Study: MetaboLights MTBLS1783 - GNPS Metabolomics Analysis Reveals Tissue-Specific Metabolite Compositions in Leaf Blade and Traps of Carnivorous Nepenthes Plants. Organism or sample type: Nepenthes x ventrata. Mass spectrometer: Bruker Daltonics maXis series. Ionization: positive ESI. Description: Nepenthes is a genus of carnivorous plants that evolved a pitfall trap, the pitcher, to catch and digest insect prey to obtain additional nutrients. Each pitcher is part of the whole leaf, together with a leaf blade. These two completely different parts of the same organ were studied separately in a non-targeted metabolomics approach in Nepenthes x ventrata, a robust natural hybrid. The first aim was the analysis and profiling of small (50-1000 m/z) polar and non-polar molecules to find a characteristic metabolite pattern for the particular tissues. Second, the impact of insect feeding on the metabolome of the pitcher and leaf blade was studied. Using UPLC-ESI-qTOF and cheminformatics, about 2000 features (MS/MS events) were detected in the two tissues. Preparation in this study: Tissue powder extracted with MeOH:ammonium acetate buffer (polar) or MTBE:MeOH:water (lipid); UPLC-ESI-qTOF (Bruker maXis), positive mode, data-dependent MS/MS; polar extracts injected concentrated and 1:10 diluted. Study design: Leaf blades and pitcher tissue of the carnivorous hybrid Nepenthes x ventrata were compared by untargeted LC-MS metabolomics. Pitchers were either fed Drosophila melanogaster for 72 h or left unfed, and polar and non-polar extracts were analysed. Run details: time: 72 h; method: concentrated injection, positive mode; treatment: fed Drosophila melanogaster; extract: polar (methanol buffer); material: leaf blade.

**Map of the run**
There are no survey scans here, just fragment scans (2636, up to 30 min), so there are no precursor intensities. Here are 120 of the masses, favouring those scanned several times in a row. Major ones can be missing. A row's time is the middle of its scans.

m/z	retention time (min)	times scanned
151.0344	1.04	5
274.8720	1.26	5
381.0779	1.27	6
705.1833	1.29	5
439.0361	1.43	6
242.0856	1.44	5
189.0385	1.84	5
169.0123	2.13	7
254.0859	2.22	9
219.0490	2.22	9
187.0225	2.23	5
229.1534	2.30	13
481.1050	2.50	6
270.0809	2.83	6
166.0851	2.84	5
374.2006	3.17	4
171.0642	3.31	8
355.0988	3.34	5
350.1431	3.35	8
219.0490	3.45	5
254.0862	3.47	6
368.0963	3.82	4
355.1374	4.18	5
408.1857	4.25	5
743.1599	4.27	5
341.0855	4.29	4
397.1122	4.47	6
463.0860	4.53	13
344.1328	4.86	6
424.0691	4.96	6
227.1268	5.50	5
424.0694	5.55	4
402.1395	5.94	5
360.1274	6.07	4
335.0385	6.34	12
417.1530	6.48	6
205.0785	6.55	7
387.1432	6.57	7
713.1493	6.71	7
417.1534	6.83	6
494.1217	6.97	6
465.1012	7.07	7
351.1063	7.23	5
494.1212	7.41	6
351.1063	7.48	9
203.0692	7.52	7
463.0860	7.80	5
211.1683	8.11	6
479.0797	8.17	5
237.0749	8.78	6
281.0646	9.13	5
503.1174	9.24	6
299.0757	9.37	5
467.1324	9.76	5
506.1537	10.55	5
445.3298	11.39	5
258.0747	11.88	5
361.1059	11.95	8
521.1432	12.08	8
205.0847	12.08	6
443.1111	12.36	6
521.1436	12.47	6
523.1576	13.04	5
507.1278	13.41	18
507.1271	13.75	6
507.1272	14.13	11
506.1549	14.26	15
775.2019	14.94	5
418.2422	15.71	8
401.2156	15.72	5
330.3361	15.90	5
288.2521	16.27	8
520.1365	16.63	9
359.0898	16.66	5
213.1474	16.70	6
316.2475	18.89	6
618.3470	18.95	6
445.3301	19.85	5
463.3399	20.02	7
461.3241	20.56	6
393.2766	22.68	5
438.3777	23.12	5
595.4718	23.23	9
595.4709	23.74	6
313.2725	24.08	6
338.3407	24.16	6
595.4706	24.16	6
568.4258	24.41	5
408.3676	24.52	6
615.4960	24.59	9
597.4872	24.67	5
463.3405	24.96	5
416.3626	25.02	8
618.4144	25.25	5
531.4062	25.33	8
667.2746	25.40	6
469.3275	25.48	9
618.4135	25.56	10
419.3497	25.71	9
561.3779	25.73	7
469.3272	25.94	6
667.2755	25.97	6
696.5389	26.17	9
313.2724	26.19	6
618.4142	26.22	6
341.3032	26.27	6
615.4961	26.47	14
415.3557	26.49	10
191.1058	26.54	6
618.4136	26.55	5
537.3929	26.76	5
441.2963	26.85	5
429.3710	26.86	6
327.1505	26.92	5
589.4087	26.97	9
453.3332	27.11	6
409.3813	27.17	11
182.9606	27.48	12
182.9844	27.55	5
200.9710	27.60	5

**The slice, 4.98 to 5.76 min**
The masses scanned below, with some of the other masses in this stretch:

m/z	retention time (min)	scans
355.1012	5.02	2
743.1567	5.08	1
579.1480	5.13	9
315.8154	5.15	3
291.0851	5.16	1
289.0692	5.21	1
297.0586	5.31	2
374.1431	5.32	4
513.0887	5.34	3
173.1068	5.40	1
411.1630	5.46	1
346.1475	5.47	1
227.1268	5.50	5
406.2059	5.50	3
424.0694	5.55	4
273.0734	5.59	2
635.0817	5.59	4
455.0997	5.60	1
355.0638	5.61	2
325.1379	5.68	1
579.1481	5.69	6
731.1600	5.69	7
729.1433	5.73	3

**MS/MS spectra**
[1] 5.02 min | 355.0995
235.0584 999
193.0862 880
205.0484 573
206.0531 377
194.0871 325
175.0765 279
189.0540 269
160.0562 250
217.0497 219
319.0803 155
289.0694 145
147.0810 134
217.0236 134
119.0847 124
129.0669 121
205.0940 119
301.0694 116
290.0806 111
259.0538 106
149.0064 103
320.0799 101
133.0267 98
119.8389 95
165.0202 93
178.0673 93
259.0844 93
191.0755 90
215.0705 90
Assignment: Neutral losses: 3 H2O to 301.0694. The ion is C16H19O9+. This scan alone may not settle the call.

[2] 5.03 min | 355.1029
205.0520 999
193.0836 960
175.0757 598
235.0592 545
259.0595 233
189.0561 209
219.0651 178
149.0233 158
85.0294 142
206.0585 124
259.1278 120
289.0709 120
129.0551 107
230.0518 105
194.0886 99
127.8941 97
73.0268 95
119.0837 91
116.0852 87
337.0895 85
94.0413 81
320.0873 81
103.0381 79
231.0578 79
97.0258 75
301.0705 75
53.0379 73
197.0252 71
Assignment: By mass alone: 103.0381 C4H7O3+, 53.0379 C4H5+.

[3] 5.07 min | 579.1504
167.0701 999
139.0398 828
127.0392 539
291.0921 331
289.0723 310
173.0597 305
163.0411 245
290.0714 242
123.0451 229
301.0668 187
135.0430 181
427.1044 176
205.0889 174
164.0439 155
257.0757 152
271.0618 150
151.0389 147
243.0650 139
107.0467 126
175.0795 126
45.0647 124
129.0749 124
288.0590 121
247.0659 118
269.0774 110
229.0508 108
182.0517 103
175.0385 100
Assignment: By mass alone: 167.0701 C9H11O3+, 127.0392 C6H7O3+.

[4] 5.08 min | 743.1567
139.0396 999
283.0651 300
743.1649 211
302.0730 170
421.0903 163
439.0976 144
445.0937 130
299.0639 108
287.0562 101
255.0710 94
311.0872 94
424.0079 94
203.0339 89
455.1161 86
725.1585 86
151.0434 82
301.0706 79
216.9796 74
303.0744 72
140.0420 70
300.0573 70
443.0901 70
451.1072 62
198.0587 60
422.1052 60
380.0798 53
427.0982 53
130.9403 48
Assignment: Ion formula probably C36H32NaO16+. This scan alone may not settle the call.

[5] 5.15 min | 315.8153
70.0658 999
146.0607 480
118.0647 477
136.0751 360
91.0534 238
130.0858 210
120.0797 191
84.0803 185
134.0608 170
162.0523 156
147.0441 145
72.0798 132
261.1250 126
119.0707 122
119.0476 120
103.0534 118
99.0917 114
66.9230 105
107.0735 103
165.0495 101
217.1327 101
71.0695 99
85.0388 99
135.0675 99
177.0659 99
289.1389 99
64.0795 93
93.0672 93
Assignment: By mass alone: 103.0534 C8H7+, 99.0917 C5H11N2+, 91.0534 C7H7+, 85.0388 C3H5N2O+, 84.0803 C5H10N+. Commonly read as 91.0534 (benzyl or tropylium), 84.0803 (lysine or pipecolate immonium), though other structures fit.

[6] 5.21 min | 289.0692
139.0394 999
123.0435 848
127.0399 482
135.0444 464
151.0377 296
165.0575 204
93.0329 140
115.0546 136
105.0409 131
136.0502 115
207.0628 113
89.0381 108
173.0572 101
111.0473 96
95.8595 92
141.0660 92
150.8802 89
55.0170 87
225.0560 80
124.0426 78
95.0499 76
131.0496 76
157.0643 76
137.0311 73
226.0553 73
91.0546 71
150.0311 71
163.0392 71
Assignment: The ion is C15H13O6+. This scan alone may not settle the call.
Ranked candidates:
O=C1c2cc(O)cc(O)c2OCC1c1ccc(O)c(O)c1 as [M+H]+ (0.04)
Epigallocatechin, Oc1cc(O)c2c(c1)OC(c1cc(O)c(O)c(O)c1)C(O)C2 as [M+H-H2O]+ (0.04)
O=C1c2ccc(O)cc2OCC1c1cc(O)c(O)c(O)c1 as [M+H]+ (0.03)
Oc1ccc2c(c1)OC1c3cc(O)c(O)cc3OC2C1O as [M+H]+ (0.03)
something else (0.86)

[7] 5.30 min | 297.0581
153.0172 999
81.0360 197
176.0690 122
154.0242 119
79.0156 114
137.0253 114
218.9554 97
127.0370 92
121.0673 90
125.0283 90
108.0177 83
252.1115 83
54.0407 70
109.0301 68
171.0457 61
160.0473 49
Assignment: C13H13O8+; most likely C13H12O8 as [M+H]+. No structure assigned. Class: Benzene and substituted derivatives. This scan alone may not settle the call.

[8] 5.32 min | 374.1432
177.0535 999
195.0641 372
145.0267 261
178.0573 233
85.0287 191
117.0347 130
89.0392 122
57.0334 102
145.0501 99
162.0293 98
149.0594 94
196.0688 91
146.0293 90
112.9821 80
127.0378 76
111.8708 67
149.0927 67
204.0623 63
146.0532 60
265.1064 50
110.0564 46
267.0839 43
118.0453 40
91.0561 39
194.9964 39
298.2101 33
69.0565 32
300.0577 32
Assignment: C16H24NO9+; most likely C16H20O9 as [M+NH4]+. No structure assigned. This scan alone may not settle the call.
Ranked candidates for C16H20O9 [M+NH4]+:
Feruloyl Hexoside, COc1cc(C=CC(=O)OC2OC(CO)C(O)C(O)C2O)ccc1O (0.12)
something else (0.88)

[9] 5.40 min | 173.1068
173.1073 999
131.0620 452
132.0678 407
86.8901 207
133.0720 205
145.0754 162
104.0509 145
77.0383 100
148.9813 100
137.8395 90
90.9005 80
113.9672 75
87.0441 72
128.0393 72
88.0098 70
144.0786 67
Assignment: Neutral losses: C2H4 to 145.0754. Fragment formulas: 145.0754 C9H9N2+, 77.0383 C6H5+. Ion formula probably C11H13N2+.

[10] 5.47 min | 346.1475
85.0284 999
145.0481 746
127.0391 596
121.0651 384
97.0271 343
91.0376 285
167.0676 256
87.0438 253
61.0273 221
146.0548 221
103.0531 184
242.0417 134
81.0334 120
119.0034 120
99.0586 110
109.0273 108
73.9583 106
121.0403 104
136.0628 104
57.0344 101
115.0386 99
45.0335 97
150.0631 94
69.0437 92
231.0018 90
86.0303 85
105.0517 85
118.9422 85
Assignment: C15H24NO8+; most likely C15H20O8 as [M+NH4]+. No structure assigned. This scan alone may not settle the call.

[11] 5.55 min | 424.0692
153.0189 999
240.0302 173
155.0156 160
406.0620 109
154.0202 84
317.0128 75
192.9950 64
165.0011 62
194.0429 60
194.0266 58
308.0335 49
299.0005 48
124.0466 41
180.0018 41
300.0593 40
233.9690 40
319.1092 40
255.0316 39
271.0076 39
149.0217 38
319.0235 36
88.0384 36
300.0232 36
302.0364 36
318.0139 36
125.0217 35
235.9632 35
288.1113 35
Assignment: The ion is C18H18NO9S+. This scan alone may not settle the call.

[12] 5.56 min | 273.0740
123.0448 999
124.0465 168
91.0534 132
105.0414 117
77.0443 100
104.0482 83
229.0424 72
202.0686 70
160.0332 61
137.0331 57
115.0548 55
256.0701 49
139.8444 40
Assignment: Ion formula probably C15H13O5+. This scan alone may not settle the call.

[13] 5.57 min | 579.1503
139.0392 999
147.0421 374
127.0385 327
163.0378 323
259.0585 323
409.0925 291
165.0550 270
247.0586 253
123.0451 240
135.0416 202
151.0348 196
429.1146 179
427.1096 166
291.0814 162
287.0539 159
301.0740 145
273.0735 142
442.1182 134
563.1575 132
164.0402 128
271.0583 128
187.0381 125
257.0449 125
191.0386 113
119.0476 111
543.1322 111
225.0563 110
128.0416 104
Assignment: By mass alone: 139.0392 C7H7O3+, 127.0385 C6H7O3+.

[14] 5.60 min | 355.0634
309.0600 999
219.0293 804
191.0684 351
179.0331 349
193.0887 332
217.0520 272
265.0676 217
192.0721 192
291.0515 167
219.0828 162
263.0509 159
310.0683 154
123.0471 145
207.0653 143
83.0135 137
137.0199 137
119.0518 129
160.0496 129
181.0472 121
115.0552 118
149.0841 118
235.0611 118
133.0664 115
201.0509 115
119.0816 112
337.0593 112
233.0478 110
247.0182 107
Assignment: Neutral losses: C6H8O6 to 179.0331. By mass alone: 119.0816 C4H11N2O2+.

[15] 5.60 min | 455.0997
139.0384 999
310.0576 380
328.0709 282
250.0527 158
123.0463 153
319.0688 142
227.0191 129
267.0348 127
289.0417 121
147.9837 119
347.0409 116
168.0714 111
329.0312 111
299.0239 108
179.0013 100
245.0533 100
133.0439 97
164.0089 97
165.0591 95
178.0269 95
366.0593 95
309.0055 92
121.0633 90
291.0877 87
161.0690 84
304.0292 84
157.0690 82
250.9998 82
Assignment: By mass alone: 139.0384 C7H7O3+. Ranked ion formulas (unconfirmed): C21H19N4O6S+ 0.19.

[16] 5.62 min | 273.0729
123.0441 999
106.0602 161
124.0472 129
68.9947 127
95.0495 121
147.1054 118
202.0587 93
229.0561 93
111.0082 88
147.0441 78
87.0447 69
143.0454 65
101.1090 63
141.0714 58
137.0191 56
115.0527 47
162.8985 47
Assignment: By mass alone: 123.0441 C7H7O2+, 95.0495 C6H7O+.

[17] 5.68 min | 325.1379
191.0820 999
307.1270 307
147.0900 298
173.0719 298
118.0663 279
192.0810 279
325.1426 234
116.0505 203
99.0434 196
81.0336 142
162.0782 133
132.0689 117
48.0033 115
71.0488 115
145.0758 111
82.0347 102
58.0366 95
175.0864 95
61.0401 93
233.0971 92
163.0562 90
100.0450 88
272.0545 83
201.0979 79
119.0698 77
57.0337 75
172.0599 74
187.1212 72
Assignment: Neutral losses: H2O to 307.1270, C6H12O6 to 145.0758. Fragments: 307.1270 C15H19N2O5+, 192.0810 C14H10N+. Ion formula probably C15H21N2O6+.

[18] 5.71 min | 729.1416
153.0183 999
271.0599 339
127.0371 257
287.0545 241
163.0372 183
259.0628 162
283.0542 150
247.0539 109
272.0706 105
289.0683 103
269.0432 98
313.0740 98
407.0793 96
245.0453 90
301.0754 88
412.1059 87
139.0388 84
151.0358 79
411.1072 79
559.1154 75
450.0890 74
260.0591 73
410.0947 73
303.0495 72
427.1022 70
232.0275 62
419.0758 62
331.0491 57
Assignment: Assigned ions: 411.1072 C22H19O8+, 287.0545 C15H11O6+, 271.0599 C15H11O5+, 269.0432 C15H9O5+, 153.0183 C7H5O4+, 139.0388 C7H7O3+. C37H29O16+; most likely C37H28O16 as [M+H]+. No structure assigned.

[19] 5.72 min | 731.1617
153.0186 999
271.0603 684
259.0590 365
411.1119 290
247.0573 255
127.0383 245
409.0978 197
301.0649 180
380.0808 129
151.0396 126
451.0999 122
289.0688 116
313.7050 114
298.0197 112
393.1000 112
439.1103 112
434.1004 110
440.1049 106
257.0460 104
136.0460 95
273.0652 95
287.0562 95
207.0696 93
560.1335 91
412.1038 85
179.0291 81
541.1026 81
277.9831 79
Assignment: Ion formula probably C30H35O21+. This scan alone may not settle the call.

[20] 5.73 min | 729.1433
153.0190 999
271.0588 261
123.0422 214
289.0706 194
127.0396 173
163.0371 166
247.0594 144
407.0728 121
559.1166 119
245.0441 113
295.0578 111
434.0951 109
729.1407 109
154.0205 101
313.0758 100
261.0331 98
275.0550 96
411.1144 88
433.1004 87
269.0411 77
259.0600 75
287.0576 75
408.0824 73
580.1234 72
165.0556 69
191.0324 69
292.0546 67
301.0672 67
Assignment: Peaks explained: 289.0706 C15H13O6+, 271.0588 C15H11O5+, 247.0594 C13H11O5+, 127.0396 C6H7O3+. C37H29O16+; most likely C37H28O16 as [M+H]+. No structure assigned.

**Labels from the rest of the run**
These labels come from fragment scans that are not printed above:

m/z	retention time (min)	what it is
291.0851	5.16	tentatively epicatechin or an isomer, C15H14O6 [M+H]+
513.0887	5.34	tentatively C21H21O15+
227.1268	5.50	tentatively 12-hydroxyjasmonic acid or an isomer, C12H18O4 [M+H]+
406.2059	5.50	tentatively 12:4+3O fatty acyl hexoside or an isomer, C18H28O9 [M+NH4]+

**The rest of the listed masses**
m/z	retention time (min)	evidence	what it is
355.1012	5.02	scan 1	probably C16H19O9+
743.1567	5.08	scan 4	tentatively C36H32NaO16+
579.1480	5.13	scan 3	unassigned
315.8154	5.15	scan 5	unassigned
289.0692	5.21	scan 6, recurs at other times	probably C15H13O6+ (perhaps background, or a peak's tail)
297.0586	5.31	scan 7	probably C13H12O8 [M+H]+
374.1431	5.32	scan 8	probably C16H20O9 [M+NH4]+
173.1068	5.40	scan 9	tentatively C11H13N2+
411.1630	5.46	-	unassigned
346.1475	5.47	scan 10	probably C15H20O8 [M+NH4]+
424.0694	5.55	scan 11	probably C18H18NO9S+
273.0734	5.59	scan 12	tentatively C15H13O5+
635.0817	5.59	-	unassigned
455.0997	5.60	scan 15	unassigned
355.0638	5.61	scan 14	unassigned
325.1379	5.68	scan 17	tentatively C15H21N2O6+
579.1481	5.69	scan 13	unassigned
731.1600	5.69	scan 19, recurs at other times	tentatively C30H35O21+ (perhaps background, or a peak's tail)
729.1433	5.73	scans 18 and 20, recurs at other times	probably C37H28O16 [M+H]+ (perhaps background, or a peak's tail)